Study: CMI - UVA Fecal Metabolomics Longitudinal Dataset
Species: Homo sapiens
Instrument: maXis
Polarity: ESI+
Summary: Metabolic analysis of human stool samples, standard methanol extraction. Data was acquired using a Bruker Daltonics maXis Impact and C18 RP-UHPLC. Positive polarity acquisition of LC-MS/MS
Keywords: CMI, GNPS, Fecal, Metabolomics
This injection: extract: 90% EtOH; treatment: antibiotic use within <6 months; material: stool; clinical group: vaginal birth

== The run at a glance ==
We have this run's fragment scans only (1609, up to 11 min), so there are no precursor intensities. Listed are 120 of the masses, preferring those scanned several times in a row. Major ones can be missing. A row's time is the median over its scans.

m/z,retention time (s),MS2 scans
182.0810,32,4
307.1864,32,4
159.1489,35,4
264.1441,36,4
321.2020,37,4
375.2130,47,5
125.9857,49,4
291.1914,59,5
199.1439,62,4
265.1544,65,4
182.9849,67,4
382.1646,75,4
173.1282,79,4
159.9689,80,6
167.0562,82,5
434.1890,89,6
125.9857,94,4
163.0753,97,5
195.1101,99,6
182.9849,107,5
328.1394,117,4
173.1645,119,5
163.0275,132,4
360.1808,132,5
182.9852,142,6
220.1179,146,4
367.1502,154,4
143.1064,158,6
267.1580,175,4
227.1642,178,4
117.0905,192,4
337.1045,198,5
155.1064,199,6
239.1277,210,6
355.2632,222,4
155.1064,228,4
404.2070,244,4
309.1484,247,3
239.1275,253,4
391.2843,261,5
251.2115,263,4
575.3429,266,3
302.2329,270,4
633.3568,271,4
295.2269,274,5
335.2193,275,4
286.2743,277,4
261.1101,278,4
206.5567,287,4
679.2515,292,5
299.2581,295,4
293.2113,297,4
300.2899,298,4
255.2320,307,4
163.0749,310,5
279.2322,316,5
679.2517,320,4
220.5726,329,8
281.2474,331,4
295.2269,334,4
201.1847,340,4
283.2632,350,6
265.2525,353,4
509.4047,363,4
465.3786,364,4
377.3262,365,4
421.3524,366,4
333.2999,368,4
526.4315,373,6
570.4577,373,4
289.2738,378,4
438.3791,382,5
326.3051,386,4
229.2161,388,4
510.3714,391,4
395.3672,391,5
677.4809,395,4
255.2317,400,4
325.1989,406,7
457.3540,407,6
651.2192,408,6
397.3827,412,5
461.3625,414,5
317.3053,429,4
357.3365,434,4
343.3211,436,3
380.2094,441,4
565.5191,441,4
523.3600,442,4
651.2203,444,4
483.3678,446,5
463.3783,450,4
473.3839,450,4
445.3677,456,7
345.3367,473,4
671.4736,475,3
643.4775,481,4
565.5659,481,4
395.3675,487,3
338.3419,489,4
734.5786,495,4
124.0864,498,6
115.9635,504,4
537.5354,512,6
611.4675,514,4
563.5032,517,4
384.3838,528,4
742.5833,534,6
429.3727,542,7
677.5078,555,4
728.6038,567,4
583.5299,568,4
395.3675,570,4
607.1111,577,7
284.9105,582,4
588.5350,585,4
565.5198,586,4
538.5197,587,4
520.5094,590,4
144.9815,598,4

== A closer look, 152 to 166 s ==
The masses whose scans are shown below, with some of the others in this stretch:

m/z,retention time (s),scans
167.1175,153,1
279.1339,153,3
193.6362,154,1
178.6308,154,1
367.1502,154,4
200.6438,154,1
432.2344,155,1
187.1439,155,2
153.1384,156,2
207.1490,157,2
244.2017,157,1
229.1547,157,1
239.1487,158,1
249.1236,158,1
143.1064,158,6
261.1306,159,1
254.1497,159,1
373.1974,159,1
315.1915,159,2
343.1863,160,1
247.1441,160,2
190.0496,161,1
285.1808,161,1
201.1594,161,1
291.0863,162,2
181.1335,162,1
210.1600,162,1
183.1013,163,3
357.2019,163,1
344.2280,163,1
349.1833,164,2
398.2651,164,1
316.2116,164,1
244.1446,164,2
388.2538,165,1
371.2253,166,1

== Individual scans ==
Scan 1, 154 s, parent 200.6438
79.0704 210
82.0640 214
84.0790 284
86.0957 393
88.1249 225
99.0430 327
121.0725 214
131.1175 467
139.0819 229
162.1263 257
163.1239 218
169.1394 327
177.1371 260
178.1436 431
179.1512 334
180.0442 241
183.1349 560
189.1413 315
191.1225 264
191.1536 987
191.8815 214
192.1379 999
No formula scored well. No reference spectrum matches.

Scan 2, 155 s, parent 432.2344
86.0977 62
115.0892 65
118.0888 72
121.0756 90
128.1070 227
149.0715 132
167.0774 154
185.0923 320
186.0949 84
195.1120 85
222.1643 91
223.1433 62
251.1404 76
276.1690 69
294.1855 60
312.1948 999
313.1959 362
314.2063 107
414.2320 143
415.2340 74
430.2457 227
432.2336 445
Small ions: 128.1070 C7H14NO+, 121.0756 C7H9N2+. No formula scored well. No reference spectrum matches.

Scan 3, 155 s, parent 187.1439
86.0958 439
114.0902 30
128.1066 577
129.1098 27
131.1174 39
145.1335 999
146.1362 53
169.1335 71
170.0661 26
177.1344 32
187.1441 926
[M+H]+ of C9H18N2O2: N-(5-acetamidopentyl)acetamide, CC(=O)NCCCCCNC(C)=O. (p = 0.99). Class: Carboxylic acids and derivatives.
Chance of each structure for C9H18N2O2 [M+H]+: N-(5-acetamidopentyl)acetamide, CC(=O)NCCCCCNC(C)=O (0.99); something else (0.01)
Peak assignments: 86.0958 = C5H12N+; 128.1066 = C7H14NO+ (loss of C2H5NO); 145.1335 = C7H17N2O+ (loss of C2H2O); 169.1335 = C9H17N2O+ (loss of H2O); 187.1441 = precursor

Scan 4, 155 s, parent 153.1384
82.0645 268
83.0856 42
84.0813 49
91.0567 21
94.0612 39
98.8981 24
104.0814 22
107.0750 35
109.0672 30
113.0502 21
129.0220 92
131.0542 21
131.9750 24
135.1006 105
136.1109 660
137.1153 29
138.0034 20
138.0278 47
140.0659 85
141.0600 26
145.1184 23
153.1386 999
Composition C9H17N2+; not identified further. (p = 0.96).
Peak assignments: 82.0645 = C5H8N+ (loss of C4H9N); 83.0856 = C6H11+ (loss of C3H6N2); 84.0813 = C5H10N+ (loss of C4H7N); 136.1109 = C9H14N+ (loss of NH3); 153.1386 = precursor

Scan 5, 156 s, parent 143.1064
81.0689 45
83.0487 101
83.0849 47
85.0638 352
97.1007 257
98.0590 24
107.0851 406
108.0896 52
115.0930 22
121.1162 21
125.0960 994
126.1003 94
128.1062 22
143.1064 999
Likely formula C8H14O2 ([M+H]+, ion C8H15O2+). (p = 0.78).
Peak assignments: 81.0689 = C6H9+ (loss of C2H6O2); 83.0487 = C5H7O+ (loss of C3H8O); 83.0849 = C6H11+ (loss of C2H4O2); 85.0638 = C5H9O+ (loss of C3H6O); 97.1007 = C7H13+ (loss of CH2O2); 107.0851 = C8H11+ (loss of 2 H2O); 125.0960 = C8H13O+ (loss of H2O); 143.1064 = precursor

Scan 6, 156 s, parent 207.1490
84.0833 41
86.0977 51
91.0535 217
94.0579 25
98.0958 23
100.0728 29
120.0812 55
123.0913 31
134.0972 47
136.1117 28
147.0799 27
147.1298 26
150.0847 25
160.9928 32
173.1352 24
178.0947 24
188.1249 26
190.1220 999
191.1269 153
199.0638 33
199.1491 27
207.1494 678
Likely formula C12H18N2O ([M+H]+, ion C12H19N2O+). This scan alone may not settle the call. (p = 0.75).
Peak assignments: 91.0535 = C7H7+; 120.0812 = C8H10N+ (loss of C4H9NO); 190.1220 = C12H16NO+ (loss of NH3); 207.1494 = precursor

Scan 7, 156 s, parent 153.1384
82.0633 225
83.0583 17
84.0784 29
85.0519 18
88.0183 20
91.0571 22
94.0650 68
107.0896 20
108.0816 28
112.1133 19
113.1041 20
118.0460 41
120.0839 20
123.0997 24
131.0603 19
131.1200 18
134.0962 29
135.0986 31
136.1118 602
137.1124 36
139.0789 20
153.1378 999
Composition C9H17N2+; not identified further. This scan alone may not settle the call. (p = 0.94).
Peak assignments: 94.0650 = C6H8N+ (loss of C3H9N); 136.1118 = C9H14N+ (loss of NH3); 153.1378 = precursor

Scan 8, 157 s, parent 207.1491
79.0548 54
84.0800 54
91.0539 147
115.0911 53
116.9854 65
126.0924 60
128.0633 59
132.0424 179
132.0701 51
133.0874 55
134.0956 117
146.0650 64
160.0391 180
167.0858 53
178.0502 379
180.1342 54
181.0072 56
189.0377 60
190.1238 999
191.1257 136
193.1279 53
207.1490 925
Likely formula C12H18N2O ([M+H]+, ion C12H19N2O+).

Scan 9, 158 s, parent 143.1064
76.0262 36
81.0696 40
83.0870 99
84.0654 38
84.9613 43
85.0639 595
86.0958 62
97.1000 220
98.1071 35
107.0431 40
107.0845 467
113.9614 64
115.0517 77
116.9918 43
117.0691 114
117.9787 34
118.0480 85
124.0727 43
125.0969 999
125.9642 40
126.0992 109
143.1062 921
Composition C8H15O2+; not identified further. This scan alone may not settle the call. (p = 0.97).
Chance of each structure for C8H14O2 [M+H]+: CCCC1CCCC(=O)O1 (0.32); gamma-Octanolactone, CCCCC1CCC(=O)O1 (0.07); 6,7-dimethyloxepan-2-one, CC1CCCC(=O)OC1C (0.06); something else (0.55)
Peak assignments: 85.0639 = C5H9O+ (loss of C3H6O); 97.1000 = C7H13+ (loss of CH2O2); 107.0845 = C8H11+ (loss of 2 H2O); 143.1062 = precursor

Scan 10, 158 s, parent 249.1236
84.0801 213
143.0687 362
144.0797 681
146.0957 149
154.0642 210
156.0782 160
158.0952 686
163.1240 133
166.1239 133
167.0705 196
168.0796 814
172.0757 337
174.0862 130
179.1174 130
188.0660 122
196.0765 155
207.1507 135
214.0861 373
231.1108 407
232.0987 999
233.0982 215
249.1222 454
Best ion formula, uncertain: C13H17N2O3+. (p = 0.82).
Chance of each structure for C13H16N2O3 [M+H]+: 2-amino-3-[2-(2-hydroxyethyl)-1H-indol-3-yl]propanoic acid, NC(Cc1c(CCO)[nH]c2ccccc12)C(=O)O (0.14); something else (0.86)
Peak assignments: 84.0801 = C5H10N+; 144.0797 = C10H10N+; 146.0957 = C10H12N+; 154.0642 = C11H8N+; 158.0952 = C11H12N+ (loss of C2H5NO3); 167.0705 = C9H11O3+ (loss of C4H6N2); 168.0796 = C12H10N+; 172.0757 = C11H10NO+ (loss of C2H7NO2); 179.1174 = C10H15N2O+ (loss of C3H2O2); 214.0861 = C13H12NO2+ (loss of H2O + NH3); 249.1222 = precursor

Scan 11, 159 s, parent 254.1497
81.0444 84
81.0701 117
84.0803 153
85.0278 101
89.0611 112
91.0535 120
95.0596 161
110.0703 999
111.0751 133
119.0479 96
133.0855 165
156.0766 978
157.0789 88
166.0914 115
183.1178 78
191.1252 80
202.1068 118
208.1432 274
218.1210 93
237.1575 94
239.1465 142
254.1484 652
Likely formula C12H19N3O3 ([M+H]+, ion C12H20N3O3+). (p = 0.84). Class: Carboxylic acids and derivatives.
Chance of each structure for C12H19N3O3 [M+H]+: 2-(hexanoylamino)-3-(1H-imidazol-5-yl)propanoic acid, CCCCCC(=O)NC(Cc1cnc[nH]1)C(=O)O (0.19); His-C6:0, CCCCCC(=O)NC(Cc1ncc[nH]1)C(=O)O (0.09); CC(C)CCC(=O)NC(Cc1cnc[nH]1)C(=O)O (in silico) (0.08); something else (0.64)
Peak assignments: 81.0444 = C4H5N2+; 81.0701 = C6H9+; 84.0803 = C5H10N+; 85.0278 = C4H5O2+; 91.0535 = C7H7+; 95.0596 = C5H7N2+; 110.0703 = C5H8N3+; 119.0479 = C8H7O+; 156.0766 = C6H10N3O2+ (loss of C6H10O); 208.1432 = C11H18N3O+ (loss of CH2O2); 254.1484 = precursor

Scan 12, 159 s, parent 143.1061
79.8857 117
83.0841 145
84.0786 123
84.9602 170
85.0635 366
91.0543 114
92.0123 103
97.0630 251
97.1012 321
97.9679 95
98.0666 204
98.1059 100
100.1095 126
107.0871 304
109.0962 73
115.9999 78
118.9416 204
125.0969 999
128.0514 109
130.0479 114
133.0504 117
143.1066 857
Best ion formula, uncertain: C8H15O2+. This scan alone may not settle the call.

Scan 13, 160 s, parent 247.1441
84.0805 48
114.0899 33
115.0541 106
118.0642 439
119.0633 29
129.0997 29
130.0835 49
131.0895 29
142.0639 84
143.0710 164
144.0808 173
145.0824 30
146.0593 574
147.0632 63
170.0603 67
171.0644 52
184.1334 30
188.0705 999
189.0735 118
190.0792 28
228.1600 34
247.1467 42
Composition C14H19N2O2+; not identified further. (p = 1.00).
Peak assignments: 84.0805 = C5H10N+; 115.0541 = C9H7+; 118.0642 = C8H8N+; 142.0639 = C10H8N+; 144.0808 = C10H10N+; 146.0593 = C9H8NO+; 170.0603 = C11H8NO+; 188.0705 = C11H10NO2+ (loss of C3H9N)

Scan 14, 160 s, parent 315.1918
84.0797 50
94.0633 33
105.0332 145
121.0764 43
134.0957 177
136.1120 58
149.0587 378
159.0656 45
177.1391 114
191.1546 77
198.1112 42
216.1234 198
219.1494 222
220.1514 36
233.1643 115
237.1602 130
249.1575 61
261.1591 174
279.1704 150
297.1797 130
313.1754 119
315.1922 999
Likely formula C15H26N2O5 ([M+H]+, ion C15H27N2O5+). This scan alone may not settle the call. (p = 0.76).
Peak assignments: 84.0797 = C5H10N+; 105.0332 = C7H5O+; 121.0764 = C7H9N2+; 134.0957 = C9H12N+; 136.1120 = C9H14N+; 149.0587 = C9H9O2+; 159.0656 = C7H11O4+; 191.1546 = C12H19N2+; 198.1112 = C10H16NO3+; 216.1234 = C10H18NO4+ (loss of C5H9NO); 219.1494 = C13H19N2O+; 233.1643 = C14H21N2O+; 261.1591 = C15H21N2O2+ (loss of 3 H2O); 279.1704 = C15H23N2O3+ (loss of 2 H2O); 297.1797 = C15H25N2O4+ (loss of H2O); 315.1922 = precursor

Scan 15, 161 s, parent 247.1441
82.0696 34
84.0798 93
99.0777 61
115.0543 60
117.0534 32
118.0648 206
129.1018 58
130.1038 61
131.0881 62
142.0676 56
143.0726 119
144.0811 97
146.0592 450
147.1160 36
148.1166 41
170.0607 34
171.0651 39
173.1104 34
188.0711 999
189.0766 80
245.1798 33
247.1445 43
Composition C14H19N2O2+; not identified further.

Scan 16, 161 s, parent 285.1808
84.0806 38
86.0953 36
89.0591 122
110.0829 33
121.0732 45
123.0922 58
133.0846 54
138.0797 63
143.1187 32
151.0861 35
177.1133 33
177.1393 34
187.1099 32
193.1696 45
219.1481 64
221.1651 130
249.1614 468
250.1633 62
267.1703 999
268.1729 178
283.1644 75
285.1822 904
Neutral losses: H2O to 267.1703, CH2O2 + H2O to 221.1651. Small ions: 89.0591 C4H9O2+. No formula scored well. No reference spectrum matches.

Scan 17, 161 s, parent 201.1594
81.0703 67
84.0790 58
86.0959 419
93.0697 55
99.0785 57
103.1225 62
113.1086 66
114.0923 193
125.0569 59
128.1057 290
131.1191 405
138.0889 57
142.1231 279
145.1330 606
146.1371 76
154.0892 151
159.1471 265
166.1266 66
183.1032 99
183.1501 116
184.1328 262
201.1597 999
Likely formula C10H20N2O2 ([M+H]+, ion C10H21N2O2+). (p = 0.84).
Peak assignments: 81.0703 = C6H9+; 86.0959 = C5H12N+; 93.0697 = C7H9+; 103.1225 = C5H15N2+ (loss of C5H6O2); 128.1057 = C7H14NO+ (loss of C3H7NO); 142.1231 = C8H16NO+ (loss of C2H5NO); 145.1330 = C7H17N2O+ (loss of C3H4O); 184.1328 = C10H18NO2+ (loss of NH3); 201.1597 = precursor

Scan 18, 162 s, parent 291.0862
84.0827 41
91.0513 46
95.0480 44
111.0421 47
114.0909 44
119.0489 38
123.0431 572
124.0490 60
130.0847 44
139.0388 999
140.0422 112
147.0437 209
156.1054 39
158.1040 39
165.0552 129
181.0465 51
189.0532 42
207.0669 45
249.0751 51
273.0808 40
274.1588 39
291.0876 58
Tentatively epicatechin, Oc1cc(O)c2c(c1)OC(c1ccc(O)c(O)c1)C(O)C2 (C15H14O6, [M+H]+). This scan alone may not settle the call. (p = 0.53).
Chance of each structure for C15H14O6 [M+H]+: epicatechin, Oc1cc(O)c2c(c1)OC(c1ccc(O)c(O)c1)C(O)C2 (0.53); something else (0.47)
Peak assignments: 95.0480 = C6H7O+; 123.0431 = C7H7O2+; 139.0388 = C7H7O3+; 147.0437 = C9H7O2+; 189.0532 = C11H9O3+; 249.0751 = C13H13O5+ (loss of C2H2O); 291.0876 = precursor

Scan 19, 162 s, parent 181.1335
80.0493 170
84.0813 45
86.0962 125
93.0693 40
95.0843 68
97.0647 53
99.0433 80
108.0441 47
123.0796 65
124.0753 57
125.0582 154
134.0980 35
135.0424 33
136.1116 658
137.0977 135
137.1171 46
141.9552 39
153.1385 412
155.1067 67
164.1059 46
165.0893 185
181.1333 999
Composition C10H17N2O+; not identified further. (p = 0.98).
Peak assignments: 80.0493 = C5H6N+; 84.0813 = C5H10N+ (loss of C5H7NO); 86.0962 = C5H12N+ (loss of C5H5NO); 93.0693 = C7H9+ (loss of C3H8N2O); 95.0843 = C7H11+ (loss of C3H6N2O); 97.0647 = C6H9O+ (loss of C4H8N2); 108.0441 = C6H6NO+ (loss of C4H11N); 123.0796 = C8H11O+ (loss of C2H6N2); 124.0753 = C7H10NO+ (loss of C3H7N); 136.1116 = C9H14N+ (loss of CH3NO); 153.1385 = C9H17N2+ (loss of CO); 164.1059 = C10H14NO+ (loss of NH3); 181.1333 = precursor

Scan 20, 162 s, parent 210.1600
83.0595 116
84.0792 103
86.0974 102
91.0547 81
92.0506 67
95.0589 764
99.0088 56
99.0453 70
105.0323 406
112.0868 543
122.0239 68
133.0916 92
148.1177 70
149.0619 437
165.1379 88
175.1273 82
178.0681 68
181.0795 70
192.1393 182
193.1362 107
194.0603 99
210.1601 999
Best ion formula, uncertain: C11H20N3O+.

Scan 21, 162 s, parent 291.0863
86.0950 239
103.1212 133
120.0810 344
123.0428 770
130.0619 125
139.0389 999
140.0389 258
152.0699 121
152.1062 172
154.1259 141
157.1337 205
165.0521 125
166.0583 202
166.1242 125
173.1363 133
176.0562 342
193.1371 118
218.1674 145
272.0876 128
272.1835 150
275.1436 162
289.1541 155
Small ions: 152.0699 C8H10NO2+, 139.0389 C7H7O3+. No formula scored well. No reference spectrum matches.

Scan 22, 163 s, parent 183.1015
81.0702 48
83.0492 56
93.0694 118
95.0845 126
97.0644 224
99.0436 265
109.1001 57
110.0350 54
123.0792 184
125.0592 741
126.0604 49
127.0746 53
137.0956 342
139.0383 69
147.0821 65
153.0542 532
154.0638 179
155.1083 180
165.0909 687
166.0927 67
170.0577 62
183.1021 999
Composition C10H15O3+; not identified further. (p = 1.00).
Peak assignments: 81.0702 = C6H9+; 83.0492 = C5H7O+; 93.0694 = C7H9+ (loss of C3H6O3); 95.0845 = C7H11+ (loss of C3H4O3); 97.0644 = C6H9O+ (loss of C4H6O2); 99.0436 = C5H7O2+ (loss of C5H8O); 109.1001 = C8H13+ (loss of C2H2O3); 123.0792 = C8H11O+ (loss of C2H4O2); 125.0592 = C7H9O2+ (loss of C3H6O); 127.0746 = C7H11O2+ (loss of C3H4O); 137.0956 = C9H13O+ (loss of CH2O2); 139.0383 = C7H7O3+ (loss of C3H8); 153.0542 = C8H9O3+ (loss of C2H6); 165.0909 = C10H13O2+ (loss of H2O); 183.1021 = precursor

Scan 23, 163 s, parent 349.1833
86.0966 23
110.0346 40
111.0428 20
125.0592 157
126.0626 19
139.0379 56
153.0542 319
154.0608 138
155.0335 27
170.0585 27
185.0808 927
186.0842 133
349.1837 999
[M+Na]+ of C14H30O8, probably heptaethylene glycol, OCCOCCOCCOCCOCCOCCOCCO. This ion alone may not settle the call. (p = 0.83).
Peak assignments: 125.0592 = C7H9O2+; 139.0379 = C7H7O3+; 153.0542 = C8H9O3+; 185.0808 = C9H13O4+; 349.1837 = precursor

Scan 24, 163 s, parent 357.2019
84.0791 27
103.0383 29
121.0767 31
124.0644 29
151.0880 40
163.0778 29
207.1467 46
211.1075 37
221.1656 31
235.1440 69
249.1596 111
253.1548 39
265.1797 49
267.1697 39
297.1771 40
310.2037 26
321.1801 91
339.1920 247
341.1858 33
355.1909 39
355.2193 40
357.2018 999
Likely formula C17H28N2O6 ([M+H]+, ion C17H29N2O6+).

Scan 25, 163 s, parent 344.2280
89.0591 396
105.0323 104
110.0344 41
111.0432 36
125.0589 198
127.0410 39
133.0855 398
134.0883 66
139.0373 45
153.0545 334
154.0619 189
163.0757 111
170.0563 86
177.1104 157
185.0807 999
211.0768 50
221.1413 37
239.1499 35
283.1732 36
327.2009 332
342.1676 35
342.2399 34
Comes out with scan 23, and together they fit one molecule, C14H30O8, as [M+Na]+ there and [M+NH4]+ here. [M+NH4]+ of C14H30O8, probably heptaethylene glycol, OCCOCCOCCOCCOCCOCCOCCO. (p = 0.87).
Chance of each structure for C14H30O8 [M+NH4]+: heptaethylene glycol, OCCOCCOCCOCCOCCOCCOCCO (0.87); something else (0.13)
Peak assignments: 89.0591 = C4H9O2+; 105.0323 = C7H5O+; 125.0589 = C7H9O2+; 133.0855 = C6H13O3+; 153.0545 = C8H9O3+; 154.0619 = C8H10O3+•; 163.0757 = C10H11O2+; 185.0807 = C9H13O4+; 327.2009 = C14H31O8+ (loss of NH3)

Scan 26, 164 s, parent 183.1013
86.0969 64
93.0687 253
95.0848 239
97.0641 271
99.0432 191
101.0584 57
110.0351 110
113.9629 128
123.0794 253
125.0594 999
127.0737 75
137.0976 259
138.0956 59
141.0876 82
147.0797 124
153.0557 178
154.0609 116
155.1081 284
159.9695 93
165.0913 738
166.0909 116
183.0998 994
Likely formula C10H14O3 ([M+H]+, ion C10H15O3+). This scan alone may not settle the call. (p = 0.84).
Peak assignments: 93.0687 = C7H9+ (loss of C3H6O3); 95.0848 = C7H11+ (loss of C3H4O3); 97.0641 = C6H9O+ (loss of C4H6O2); 99.0432 = C5H7O2+ (loss of C5H8O); 110.0351 = C6H6O2+•; 123.0794 = C8H11O+ (loss of C2H4O2); 125.0594 = C7H9O2+ (loss of C3H6O); 147.0797 = C10H11O+ (loss of 2 H2O); 165.0913 = C10H13O2+ (loss of H2O); 183.0998 = precursor

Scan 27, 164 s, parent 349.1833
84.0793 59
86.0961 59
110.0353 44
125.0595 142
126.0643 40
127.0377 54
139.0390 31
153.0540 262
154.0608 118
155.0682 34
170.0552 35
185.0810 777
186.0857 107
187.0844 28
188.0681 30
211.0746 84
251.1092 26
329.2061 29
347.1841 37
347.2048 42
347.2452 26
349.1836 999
[M+Na]+ of C14H30O8, probably heptaethylene glycol, OCCOCCOCCOCCOCCOCCOCCO. This ion alone may not settle the call. (p = 0.83).
Peak assignments: 125.0595 = C7H9O2+; 127.0377 = C6H7O3+; 139.0390 = C7H7O3+; 153.0540 = C8H9O3+; 155.0682 = C6H12NaO3+; 185.0810 = C9H13O4+; 349.1836 = precursor

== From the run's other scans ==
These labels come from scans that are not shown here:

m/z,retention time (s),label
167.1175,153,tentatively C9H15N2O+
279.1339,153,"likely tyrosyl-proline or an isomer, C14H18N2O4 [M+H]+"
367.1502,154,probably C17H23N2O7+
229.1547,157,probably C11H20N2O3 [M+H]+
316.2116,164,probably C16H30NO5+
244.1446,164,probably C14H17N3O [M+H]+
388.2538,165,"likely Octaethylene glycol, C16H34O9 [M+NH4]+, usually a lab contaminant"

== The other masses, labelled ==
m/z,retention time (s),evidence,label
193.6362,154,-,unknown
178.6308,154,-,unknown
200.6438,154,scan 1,unknown
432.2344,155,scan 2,unknown
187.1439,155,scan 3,"N-(5-acetamidopentyl)acetamide, C9H18N2O2 [M+H]+"
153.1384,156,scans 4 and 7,C9H17N2+
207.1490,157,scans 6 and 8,probably C12H18N2O [M+H]+
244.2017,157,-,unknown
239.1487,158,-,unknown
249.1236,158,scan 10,tentatively C13H17N2O3+
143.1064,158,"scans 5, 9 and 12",probably C8H14O2 [M+H]+
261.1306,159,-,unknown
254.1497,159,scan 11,probably C12H19N3O3 [M+H]+
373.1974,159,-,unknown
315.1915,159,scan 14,probably C15H26N2O5 [M+H]+
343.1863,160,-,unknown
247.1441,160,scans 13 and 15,C14H19N2O2+
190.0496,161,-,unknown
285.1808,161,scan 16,unknown
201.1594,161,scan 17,probably C10H20N2O2 [M+H]+
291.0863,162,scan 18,"tentatively epicatechin, C15H14O6 [M+H]+"
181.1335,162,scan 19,C10H17N2O+
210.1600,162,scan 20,tentatively C11H20N3O+
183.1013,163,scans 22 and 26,probably C10H14O3 [M+H]+
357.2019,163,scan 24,probably C17H28N2O6 [M+H]+
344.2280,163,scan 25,"likely heptaethylene glycol, C14H30O8 [M+NH4]+, usually a lab contaminant"
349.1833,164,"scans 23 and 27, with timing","probably [M+Na]+ of the molecule that gives 344.2280 (likely heptaethylene glycol), usually a lab contaminant"
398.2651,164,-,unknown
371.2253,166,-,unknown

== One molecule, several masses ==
- At 163 s, 2 masses probably come from one molecule, likely heptaethylene glycol (C14H30O8), usually a lab contaminant: 344.2280 [M+NH4]+ and 349.1833 [M+Na]+.